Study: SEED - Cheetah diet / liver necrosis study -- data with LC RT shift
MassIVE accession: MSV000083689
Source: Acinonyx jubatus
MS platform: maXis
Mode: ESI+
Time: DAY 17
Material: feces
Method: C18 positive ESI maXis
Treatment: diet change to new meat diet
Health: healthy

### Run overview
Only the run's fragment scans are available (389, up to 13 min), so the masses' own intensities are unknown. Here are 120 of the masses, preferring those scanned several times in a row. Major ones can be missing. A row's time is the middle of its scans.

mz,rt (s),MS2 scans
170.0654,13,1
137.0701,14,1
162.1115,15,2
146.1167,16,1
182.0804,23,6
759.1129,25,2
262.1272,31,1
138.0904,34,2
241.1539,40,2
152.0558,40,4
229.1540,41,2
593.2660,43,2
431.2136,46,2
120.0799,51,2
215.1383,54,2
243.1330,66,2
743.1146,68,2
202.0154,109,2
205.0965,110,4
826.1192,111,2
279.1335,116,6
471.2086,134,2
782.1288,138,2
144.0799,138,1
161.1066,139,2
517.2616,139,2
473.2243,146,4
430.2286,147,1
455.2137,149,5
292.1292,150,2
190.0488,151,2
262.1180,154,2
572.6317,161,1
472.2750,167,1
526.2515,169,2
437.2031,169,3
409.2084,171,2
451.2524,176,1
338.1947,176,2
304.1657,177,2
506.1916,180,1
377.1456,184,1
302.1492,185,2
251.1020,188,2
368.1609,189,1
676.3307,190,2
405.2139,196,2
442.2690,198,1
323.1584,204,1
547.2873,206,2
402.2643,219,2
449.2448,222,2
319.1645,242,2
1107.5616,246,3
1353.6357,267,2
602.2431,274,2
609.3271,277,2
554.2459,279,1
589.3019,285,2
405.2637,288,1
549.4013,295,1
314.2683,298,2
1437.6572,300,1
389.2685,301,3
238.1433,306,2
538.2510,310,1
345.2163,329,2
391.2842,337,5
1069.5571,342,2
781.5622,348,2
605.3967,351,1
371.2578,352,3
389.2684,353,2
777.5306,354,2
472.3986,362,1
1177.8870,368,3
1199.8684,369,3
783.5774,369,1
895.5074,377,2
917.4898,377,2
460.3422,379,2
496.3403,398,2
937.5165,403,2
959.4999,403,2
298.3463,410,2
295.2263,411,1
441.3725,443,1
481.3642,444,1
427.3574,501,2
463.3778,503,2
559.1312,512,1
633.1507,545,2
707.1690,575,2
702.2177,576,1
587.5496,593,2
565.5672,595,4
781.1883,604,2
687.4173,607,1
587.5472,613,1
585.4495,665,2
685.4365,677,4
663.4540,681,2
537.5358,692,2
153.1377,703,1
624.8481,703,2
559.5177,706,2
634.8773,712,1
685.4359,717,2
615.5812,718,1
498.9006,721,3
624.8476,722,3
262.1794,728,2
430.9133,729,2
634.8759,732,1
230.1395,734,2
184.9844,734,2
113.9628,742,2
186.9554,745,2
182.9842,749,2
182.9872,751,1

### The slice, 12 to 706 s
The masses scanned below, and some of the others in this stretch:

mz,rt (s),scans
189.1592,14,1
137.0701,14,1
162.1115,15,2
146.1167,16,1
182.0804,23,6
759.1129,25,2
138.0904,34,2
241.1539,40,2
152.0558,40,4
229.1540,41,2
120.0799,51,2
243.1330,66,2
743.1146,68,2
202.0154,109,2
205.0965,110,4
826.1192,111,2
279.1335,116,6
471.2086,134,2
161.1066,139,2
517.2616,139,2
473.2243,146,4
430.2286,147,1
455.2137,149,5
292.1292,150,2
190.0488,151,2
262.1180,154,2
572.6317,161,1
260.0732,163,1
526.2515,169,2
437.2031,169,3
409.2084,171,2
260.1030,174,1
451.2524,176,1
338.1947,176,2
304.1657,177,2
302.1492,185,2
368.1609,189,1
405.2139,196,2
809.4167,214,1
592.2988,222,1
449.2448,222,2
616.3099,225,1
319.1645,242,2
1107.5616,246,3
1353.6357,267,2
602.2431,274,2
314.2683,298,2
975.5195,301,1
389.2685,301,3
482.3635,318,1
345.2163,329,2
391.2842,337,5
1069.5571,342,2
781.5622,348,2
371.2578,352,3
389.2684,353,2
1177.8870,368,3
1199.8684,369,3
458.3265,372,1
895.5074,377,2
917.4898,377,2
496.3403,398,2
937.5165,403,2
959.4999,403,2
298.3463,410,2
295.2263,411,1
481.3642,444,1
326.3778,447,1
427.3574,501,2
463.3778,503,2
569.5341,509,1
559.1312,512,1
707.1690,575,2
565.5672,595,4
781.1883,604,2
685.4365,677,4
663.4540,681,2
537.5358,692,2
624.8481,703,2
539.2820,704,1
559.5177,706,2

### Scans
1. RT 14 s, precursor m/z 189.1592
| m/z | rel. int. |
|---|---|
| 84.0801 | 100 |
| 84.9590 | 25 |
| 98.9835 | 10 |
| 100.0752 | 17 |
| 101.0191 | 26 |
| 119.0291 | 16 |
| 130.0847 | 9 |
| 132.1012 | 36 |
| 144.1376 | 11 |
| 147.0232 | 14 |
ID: The ion is C9H21N2O2+. Confidence 0.98. Class: Carboxylic acids and derivatives.
Fragment ions: 84.0801 C5H10N+; 100.0752 C5H10NO+; 130.0847 C6H12NO2+; 132.1012 C6H14NO2+; 144.1376 C8H18NO+

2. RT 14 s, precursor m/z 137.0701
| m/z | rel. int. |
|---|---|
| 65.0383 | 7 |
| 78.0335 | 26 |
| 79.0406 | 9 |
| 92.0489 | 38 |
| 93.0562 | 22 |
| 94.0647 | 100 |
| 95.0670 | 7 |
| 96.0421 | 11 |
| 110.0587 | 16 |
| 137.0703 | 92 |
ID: The ion is C7H9N2O+. Confidence 1.00. Class: Pyridines and derivatives.
Structure candidates for C7H9N2O [M]+, most likely first: 1-Methylnicotinamide, C[n+]1cccc(C(N)=O)c1, p=0.44; none of these, p=0.56
Fragment ions: 65.0383 C5H5+; 78.0335 C5H4N+; 92.0489 C6H6N+; 93.0562 C6H7N+•; 94.0647 C6H8N+; 110.0587 C6H8NO+; 137.0703 C7H9N2O+ precursor

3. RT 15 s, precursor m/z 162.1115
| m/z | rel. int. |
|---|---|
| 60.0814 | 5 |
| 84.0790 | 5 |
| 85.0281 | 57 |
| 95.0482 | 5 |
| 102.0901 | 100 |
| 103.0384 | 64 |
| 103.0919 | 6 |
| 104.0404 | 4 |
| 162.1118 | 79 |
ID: The ion is C7H16NO3+. Confidence 1.00.
Fragment ions: 60.0814 C3H10N+; 85.0281 C4H5O2+; 95.0482 C6H7O+; 102.0901 C5H12NO+; 103.0384 C4H7O3+; 162.1118 C7H16NO3+ precursor

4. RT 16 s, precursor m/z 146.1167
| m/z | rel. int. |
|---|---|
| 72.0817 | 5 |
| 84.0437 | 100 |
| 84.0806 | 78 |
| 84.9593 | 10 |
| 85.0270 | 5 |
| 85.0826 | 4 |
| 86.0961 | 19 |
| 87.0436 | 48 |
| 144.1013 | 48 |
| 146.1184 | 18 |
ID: The ion is C7H16NO2+. Confidence 0.99.
Fragment ions: 84.0437 C4H6NO+; 84.0806 C5H10N+; 86.0961 C5H12N+; 87.0436 C4H7O2+; 146.1184 C7H16NO2+ precursor

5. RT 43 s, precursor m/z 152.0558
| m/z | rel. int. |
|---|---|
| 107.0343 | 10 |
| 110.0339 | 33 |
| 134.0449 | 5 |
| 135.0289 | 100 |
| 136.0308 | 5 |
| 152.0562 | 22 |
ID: [M+H]+, C5H5N5O, Nc1nc(=O)c2[nH]cnc2[nH]1, guanine [level 2] The spectrum does not separate it from Isoguanine (Nc1nc(=O)[nH]c2nc[nH]c12). (Imidazopyrimidines).
Fragment ions: 110.0339 C4H4N3O+; 134.0449 C5H4N5+; 135.0289 C5H3N4O+; 152.0562 C5H6N5O+ precursor

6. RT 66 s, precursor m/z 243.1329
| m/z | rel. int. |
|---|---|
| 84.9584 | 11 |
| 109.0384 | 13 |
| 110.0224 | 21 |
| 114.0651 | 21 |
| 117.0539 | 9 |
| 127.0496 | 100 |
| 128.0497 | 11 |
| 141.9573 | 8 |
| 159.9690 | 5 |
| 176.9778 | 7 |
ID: Likely formula C11H18N2O4 ([M+H]+, ion C11H19N2O4+). Confidence 0.90.
Fragment ions: 109.0384 C5H5N2O+; 110.0224 C5H4NO2+; 117.0539 C5H9O3+; 127.0496 C5H7N2O2+; 128.0497 C9H6N+

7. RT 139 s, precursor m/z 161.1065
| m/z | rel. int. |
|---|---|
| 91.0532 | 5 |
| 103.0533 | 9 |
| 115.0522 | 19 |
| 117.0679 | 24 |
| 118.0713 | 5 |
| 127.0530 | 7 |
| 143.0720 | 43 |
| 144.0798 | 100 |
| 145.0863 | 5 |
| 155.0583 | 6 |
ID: [M+H]+ of C10H12N2, probably Tryptamine, NCCc1c[nH]c2ccccc12. Confidence 0.83. Class: Indoles and derivatives.
Structure candidates for C10H12N2 [M+H]+, most likely first: Tryptamine, NCCc1c[nH]c2ccccc12, p=0.83; none of these, p=0.17
Fragment ions: 91.0532 C7H7+; 103.0533 C8H7+; 143.0720 C10H9N+•; 144.0798 C10H10N+

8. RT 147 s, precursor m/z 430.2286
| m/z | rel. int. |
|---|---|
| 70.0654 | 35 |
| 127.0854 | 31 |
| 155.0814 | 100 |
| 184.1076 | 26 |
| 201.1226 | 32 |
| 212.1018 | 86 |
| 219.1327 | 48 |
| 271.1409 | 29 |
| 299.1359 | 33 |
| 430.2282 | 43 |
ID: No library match. Formula: undetermined. By mass alone: 70.0654 C4H8N+. Possible markers: 70.0654 (proline immonium).

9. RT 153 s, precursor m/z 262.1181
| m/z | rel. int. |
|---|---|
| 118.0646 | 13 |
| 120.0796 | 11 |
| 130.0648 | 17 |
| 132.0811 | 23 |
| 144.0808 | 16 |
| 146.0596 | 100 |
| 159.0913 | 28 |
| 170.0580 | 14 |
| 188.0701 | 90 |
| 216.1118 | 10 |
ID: Tentatively Glycyl-tryptophan, NCC(=O)NC(Cc1c[nH]c2ccccc12)C(=O)O or a related isomer (C13H15N3O3, [M+H]+). Confidence 0.53. Class: Carboxylic acids and derivatives.
Structure candidates for C13H15N3O3 [M+H]+, most likely first: Glycyl-tryptophan, NCC(=O)NC(Cc1c[nH]c2ccccc12)C(=O)O, p=0.41; none of these, p=0.59
Fragment ions: 118.0646 C8H8N+; 120.0796 C8H10N+; 130.0648 C9H8N+; 132.0811 C9H10N+; 144.0808 C10H10N+; 146.0596 C9H8NO+; 159.0913 C10H11N2+; 170.0580 C11H8NO+; 188.0701 C11H10NO2+; 216.1118 C12H14N3O+

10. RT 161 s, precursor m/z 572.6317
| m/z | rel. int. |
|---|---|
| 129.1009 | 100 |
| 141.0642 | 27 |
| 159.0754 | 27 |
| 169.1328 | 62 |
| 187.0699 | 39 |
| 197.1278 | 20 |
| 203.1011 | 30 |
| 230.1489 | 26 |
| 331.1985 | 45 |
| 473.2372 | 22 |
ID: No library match. Formula: undetermined.

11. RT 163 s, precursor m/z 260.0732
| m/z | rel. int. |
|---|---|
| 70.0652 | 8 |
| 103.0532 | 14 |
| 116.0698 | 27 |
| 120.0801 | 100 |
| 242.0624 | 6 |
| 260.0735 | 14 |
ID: Tentative composition C14H14NO2S+. A better scan would help confirm this. Confidence 0.67.
Structure candidates for C14H13NO2S [M+H]+, most likely first: O=C(O)c1nc(CC2CC2)sc1-c1ccccc1, p=0.36; O=C(O)c1sc(CC2CC2)nc1-c1ccccc1, p=0.05; CC1CC1c1nc(-c2ccccc2)c(C(=O)O)s1, p=0.04; none of these, p=0.55
Fragment ions: 70.0652 C4H8N+; 103.0532 C8H7+; 120.0801 C8H10N+; 242.0624 C14H12NOS+; 260.0735 C14H14NO2S+ precursor

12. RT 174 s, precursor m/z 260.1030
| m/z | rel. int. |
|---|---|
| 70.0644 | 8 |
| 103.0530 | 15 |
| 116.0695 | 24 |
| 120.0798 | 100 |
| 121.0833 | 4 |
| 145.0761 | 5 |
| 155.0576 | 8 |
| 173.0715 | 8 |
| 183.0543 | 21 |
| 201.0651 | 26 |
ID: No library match. Tentative formulas, best first: C13H14N3O3+ 0.78. If right, neutral C13H13N3O3, [M+H]+. If C13H14N3O3+: assigned product ions: 201.0651 C11H9N2O2+, 183.0543 C11H7N2O+, 145.0761 C9H9N2+, 120.0798 C8H10N+, 116.0695 C5H10NO2+, 103.0530 C8H7+, 70.0644 C4H8N+.

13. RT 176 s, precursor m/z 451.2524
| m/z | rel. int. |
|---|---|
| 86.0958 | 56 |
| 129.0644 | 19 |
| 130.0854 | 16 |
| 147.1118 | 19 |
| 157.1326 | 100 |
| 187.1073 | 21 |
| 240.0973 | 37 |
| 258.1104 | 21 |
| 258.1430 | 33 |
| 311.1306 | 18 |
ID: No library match. Formula: undetermined. By mass alone: 86.0958 C5H12N+. Possible markers: 86.0958 (leucine or isoleucine immonium).

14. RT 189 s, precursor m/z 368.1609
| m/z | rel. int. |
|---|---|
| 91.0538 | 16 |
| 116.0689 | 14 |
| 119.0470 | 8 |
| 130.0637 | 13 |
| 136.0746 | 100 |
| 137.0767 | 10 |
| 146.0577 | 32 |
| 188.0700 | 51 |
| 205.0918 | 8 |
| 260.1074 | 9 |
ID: [M+H]+ of C20H21N3O4; probably YW dipeptide, NC(Cc1ccc(O)cc1)C(=O)NC(Cc1c[nH]c2ccccc12)C(=O)O or a near isomer. Confidence 0.73. Class: Carboxylic acids and derivatives.
Fragment ions: 91.0538 C7H7+; 116.0689 C5H10NO2+; 130.0637 C9H8N+; 136.0746 C8H10NO+; 188.0700 C11H10NO2+; 260.1074 C18H14NO+

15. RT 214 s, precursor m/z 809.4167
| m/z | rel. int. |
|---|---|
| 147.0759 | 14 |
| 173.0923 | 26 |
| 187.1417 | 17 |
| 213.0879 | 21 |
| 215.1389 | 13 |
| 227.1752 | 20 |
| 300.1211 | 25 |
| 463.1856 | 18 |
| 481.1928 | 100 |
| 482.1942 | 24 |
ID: Tentative composition C40H57N8O10+. This ion alone may not settle the call. Confidence 0.65.
Fragment ions: 147.0759 C5H11N2O3+; 173.0923 C7H13N2O3+; 213.0879 C10H9N6+; 215.1389 C10H19N2O3+; 227.1752 C12H23N2O2+

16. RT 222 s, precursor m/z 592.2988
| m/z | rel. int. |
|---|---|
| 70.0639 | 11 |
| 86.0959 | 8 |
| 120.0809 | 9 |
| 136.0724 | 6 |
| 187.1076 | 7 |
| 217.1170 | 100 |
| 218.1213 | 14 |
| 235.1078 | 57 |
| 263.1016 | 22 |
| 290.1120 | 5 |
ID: Likely formula C28H41N5O9 ([M+H]+, ion C28H42N5O9+). Confidence 0.81.
Structure candidates for C28H41N5O9 [M+H]+, most likely first: CC(C)CC(NC(=O)C(Cc1ccccc1)NC(=O)C(N)CC(=O)O)C(=O)N1CCCC1C(=O)NC(C(=O)O)C(C)O (in silico), p=0.07; CCC(C)C(NC(=O)C(Cc1ccccc1)NC(=O)C(N)CC(=O)O)C(=O)N1CCCC1C(=O)NC(C(=O)O)C(C)O (in silico), p=0.06; none of these, p=0.87
Fragment ions: 70.0639 C4H8N+; 86.0959 C5H12N+; 120.0809 C8H10N+; 187.1076 C8H15N2O3+; 217.1170 C9H17N2O4+; 235.1078 C12H15N2O3+; 263.1016 C13H15N2O4+; 290.1120 C14H16N3O4+

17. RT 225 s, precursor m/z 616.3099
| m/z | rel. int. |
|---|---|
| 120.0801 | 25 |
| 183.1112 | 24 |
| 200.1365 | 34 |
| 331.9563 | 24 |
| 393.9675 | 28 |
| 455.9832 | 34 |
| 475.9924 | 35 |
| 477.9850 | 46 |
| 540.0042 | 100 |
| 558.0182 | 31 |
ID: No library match. Formula: undetermined. By mass alone: 120.0801 C8H10N+. Possible markers: 120.0801 (phenylalanine immonium).

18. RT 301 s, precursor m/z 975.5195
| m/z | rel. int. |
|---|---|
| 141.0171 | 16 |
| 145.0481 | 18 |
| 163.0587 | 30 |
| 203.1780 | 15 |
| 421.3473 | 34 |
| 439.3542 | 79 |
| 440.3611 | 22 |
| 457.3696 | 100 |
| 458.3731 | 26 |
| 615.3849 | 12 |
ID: Likely formula C48H78O20 ([M+H]+, ion C48H79O20+). Confidence 0.94.
Fragment ions: 141.0171 C6H5O4+; 145.0481 C6H9O4+; 163.0587 C6H11O5+; 203.1780 C15H23+; 439.3542 C30H47O2+; 440.3611 C30H48O2+•; 615.3849 C36H55O8+

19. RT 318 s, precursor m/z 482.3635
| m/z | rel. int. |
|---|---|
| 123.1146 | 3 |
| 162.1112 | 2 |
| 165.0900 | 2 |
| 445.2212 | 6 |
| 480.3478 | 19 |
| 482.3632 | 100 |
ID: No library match. Tentative formulas, best first: C31H48NO3+ 0.54. If right, neutral C31H47NO3, [M+H]+. If C31H48NO3+: fragments: 165.0900 C10H13O2+, 162.1112 C7H16NO3+.

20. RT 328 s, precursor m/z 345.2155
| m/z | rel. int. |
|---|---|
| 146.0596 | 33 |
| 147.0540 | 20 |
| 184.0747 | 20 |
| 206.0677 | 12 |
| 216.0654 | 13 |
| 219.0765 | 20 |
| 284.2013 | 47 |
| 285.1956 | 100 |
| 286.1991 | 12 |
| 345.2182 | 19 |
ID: Likely formula C20H28N2O3 ([M+H]+, ion C20H29N2O3+). Confidence 0.84.
Fragment ions: 146.0596 C9H8NO+; 147.0540 C8H7N2O+; 184.0747 C12H10NO+; 206.0677 C10H10N2O3+•; 216.0654 C12H10NO3+; 219.0765 C11H11N2O3+; 284.2013 C19H26NO+; 285.1956 C18H25N2O+; 345.2182 C20H29N2O3+ precursor

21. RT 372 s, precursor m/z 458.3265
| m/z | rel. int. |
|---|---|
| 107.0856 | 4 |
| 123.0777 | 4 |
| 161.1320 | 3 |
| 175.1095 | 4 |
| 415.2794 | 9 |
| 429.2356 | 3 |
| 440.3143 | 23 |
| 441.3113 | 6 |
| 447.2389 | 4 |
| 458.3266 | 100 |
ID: Tentative composition C28H44NO4+. Confidence 0.77.
Fragment ions: 107.0856 C8H11+; 161.1320 C12H17+; 175.1095 C12H15O+; 415.2794 C26H39O4+; 440.3143 C28H42NO3+; 458.3266 C28H44NO4+ precursor

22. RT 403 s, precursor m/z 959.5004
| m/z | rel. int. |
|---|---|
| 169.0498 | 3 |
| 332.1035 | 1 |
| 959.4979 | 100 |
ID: Likely formula C49H76O17 ([M+Na]+, ion C49H76NaO17+). This ion alone may not settle the call. Confidence 0.88.
Fragment ions: 169.0498 C8H9O4+; 332.1035 C21H16O4+•; 959.4979 C49H76NaO17+ precursor

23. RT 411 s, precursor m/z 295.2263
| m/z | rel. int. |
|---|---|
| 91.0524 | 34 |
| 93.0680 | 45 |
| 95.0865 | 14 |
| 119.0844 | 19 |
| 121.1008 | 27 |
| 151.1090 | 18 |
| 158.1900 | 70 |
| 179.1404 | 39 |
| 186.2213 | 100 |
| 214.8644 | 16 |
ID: Tentative composition C18H31O3+. A better scan would help confirm this. Some main peaks are unassigned, so the spectrum may be mixed.

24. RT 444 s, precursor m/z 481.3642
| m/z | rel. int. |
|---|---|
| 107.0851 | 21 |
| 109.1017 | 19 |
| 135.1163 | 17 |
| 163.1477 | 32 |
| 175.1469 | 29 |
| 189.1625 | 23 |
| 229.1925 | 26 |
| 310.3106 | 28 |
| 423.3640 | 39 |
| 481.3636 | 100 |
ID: Tentative composition C30H50NaO3+. Confidence 0.66.
Fragment ions: 107.0851 C8H11+; 109.1017 C8H13+; 135.1163 C10H15+; 163.1477 C12H19+; 175.1469 C13H19+; 189.1625 C14H21+; 481.3636 C30H50NaO3+ precursor

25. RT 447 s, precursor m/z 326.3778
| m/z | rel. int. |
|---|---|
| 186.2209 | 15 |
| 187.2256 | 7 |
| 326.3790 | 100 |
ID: [M]+ of C22H48N: Didecyl-dimethylammonium, CCCCCCCCCC[N+](C)(C)CCCCCCCCCC, or an isomer much like it. Confidence 0.96. Class: Organonitrogen compounds.
Fragment ions: 186.2209 C12H28N+; 326.3790 C22H48N+ precursor

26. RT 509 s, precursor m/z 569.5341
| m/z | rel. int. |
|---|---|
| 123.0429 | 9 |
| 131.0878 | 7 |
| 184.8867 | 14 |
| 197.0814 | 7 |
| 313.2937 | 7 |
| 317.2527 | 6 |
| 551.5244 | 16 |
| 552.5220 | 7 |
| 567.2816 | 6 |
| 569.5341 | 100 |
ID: Reads as inorganic or metal-containing ion. Confidence 0.80.

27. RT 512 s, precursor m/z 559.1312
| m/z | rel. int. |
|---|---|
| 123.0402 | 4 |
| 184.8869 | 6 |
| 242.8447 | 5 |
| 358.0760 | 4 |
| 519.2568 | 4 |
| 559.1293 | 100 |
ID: Tentative composition C25H27N4O7S2+. A better scan would help confirm this.

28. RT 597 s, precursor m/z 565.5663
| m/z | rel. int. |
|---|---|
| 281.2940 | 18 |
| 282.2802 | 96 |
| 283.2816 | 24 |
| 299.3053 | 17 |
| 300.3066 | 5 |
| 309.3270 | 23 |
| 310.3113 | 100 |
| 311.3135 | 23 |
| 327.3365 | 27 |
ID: Tentative composition C36H73N2O2+. The call may need more than this one scan.

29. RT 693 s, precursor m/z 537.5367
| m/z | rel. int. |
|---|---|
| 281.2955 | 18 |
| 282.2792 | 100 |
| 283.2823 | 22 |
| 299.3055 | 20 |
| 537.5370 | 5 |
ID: Likely formula C34H68N2O2 ([M+H]+, ion C34H69N2O2+). A better scan would help confirm this. Confidence 0.71.
Structure candidates for C34H68N2O2 [M+H]+, most likely first: N-[2-(hexadecanoylamino)ethyl]hexadecanamide, CCCCCCCCCCCCCCCC(=O)NCCNC(=O)CCCCCCCCCCCCCCC, p=0.32; 2-hexyl-N-[2-(2-hexyldecanoylamino)ethyl]decanamide, CCCCCCCCC(CCCCCC)C(=O)NCCNC(=O)C(CCCCCC)CCCCCCCC, p=0.05; none of these, p=0.63
Fragment ions: 281.2955 C18H37N2+; 282.2792 C18H36NO+; 299.3055 C18H39N2O+; 537.5370 C34H69N2O2+ precursor

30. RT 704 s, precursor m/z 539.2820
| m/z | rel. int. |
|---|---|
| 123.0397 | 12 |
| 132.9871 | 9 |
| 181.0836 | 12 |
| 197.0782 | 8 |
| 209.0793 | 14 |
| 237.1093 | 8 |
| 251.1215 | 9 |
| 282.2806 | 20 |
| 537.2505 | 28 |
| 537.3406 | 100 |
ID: Tentative composition C26H44NaO10+. The call may need more than this one scan. Some main peaks are unassigned, so the spectrum may be mixed.

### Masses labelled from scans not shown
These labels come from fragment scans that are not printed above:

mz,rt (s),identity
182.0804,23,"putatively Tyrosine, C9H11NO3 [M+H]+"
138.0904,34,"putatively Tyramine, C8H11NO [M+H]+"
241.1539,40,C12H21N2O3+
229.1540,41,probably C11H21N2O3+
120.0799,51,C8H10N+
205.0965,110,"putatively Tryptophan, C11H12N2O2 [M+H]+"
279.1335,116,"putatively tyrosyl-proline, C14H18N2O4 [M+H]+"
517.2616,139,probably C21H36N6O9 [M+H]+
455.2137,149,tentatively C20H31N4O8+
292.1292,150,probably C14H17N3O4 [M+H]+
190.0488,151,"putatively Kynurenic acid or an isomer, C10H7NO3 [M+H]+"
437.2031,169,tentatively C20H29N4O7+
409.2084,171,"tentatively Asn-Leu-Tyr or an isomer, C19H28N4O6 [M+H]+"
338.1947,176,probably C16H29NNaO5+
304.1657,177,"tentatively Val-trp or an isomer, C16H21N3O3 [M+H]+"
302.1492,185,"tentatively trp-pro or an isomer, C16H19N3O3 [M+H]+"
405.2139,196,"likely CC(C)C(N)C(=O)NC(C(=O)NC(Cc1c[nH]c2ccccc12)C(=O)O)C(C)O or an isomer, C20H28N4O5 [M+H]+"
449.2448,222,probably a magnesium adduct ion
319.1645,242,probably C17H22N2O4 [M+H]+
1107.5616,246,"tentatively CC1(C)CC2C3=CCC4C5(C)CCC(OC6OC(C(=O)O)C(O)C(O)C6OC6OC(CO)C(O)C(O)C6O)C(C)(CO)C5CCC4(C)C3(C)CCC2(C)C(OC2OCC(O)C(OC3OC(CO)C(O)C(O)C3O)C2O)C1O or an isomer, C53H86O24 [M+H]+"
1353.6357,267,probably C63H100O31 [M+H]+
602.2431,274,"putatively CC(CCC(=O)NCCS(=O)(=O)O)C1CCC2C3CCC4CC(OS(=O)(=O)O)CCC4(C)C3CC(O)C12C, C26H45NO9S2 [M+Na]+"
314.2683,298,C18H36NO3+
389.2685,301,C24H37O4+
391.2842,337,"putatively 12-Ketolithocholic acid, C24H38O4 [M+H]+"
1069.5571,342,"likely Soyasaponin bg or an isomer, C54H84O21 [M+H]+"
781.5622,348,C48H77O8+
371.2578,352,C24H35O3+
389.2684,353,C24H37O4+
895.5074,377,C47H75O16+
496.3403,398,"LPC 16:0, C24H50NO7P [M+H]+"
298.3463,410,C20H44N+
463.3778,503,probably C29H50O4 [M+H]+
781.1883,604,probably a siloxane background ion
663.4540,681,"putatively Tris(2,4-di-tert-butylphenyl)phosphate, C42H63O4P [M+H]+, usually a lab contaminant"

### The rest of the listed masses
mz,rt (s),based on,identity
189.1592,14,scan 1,C9H21N2O2+
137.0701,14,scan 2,C7H9N2O+
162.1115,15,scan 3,C7H16NO3+
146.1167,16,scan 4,C7H16NO2+
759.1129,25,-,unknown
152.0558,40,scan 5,"putatively guanine or an isomer, C5H5N5O [M+H]+"
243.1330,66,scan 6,probably C11H18N2O4 [M+H]+
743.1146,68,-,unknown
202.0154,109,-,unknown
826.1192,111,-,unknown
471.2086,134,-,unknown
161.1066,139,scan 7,"likely Tryptamine, C10H12N2 [M+H]+"
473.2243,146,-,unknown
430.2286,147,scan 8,unknown
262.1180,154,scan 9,"tentatively Glycyl-tryptophan or an isomer, C13H15N3O3 [M+H]+"
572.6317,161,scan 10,unknown
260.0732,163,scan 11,tentatively C14H14NO2S+
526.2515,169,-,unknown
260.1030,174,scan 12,unknown
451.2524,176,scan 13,unknown
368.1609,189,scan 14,"likely YW dipeptide or an isomer, C20H21N3O4 [M+H]+"
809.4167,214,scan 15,tentatively C40H57N8O10+
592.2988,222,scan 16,probably C28H41N5O9 [M+H]+
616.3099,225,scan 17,unknown
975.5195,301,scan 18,probably C48H78O20 [M+H]+
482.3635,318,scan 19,unknown
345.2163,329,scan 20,probably C20H28N2O3 [M+H]+
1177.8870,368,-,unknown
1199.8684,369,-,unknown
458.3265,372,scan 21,tentatively C28H44NO4+
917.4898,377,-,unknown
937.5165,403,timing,probably [M+H]+ of the molecule that gives 959.4999 (C49H76O17)
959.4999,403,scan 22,probably C49H76O17 [M+Na]+
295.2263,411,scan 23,tentatively C18H31O3+ (the spectrum may be mixed)
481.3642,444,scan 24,tentatively C30H50NaO3+
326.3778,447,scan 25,"Didecyl-dimethylammonium or an isomer, C22H48N [M]+, usually a lab contaminant"
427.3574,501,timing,probably [M+H-2H2O]+ of the molecule that gives 463.3778 (C29H50O4)
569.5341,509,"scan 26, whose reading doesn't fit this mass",unknown
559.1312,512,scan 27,tentatively C25H27N4O7S2+
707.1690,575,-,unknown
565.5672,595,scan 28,tentatively C36H73N2O2+
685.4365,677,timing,"probably [M+Na]+ of the molecule that gives 663.4540 (putatively Tris(2,4-di-tert-butylphenyl)phosphate), usually a lab contaminant"
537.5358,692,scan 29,probably C34H68N2O2 [M+H]+
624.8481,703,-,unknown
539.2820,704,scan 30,tentatively C26H44NaO10+ (the spectrum may be mixed)
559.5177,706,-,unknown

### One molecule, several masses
- At 403 s, 2 masses probably come from one molecule, C49H76O17: 959.4999 [M+Na]+ and 937.5165 [M+H]+.
- At 503 s, 2 masses probably come from one molecule, C29H50O4: 463.3778 [M+H]+ and 427.3574 [M+H-2H2O]+.
- At 681 s, 2 masses probably come from one molecule, putatively Tris(2,4-di-tert-butylphenyl)phosphate (C42H63O4P), usually a lab contaminant: 663.4540 [M+H]+ and 685.4365 [M+Na]+.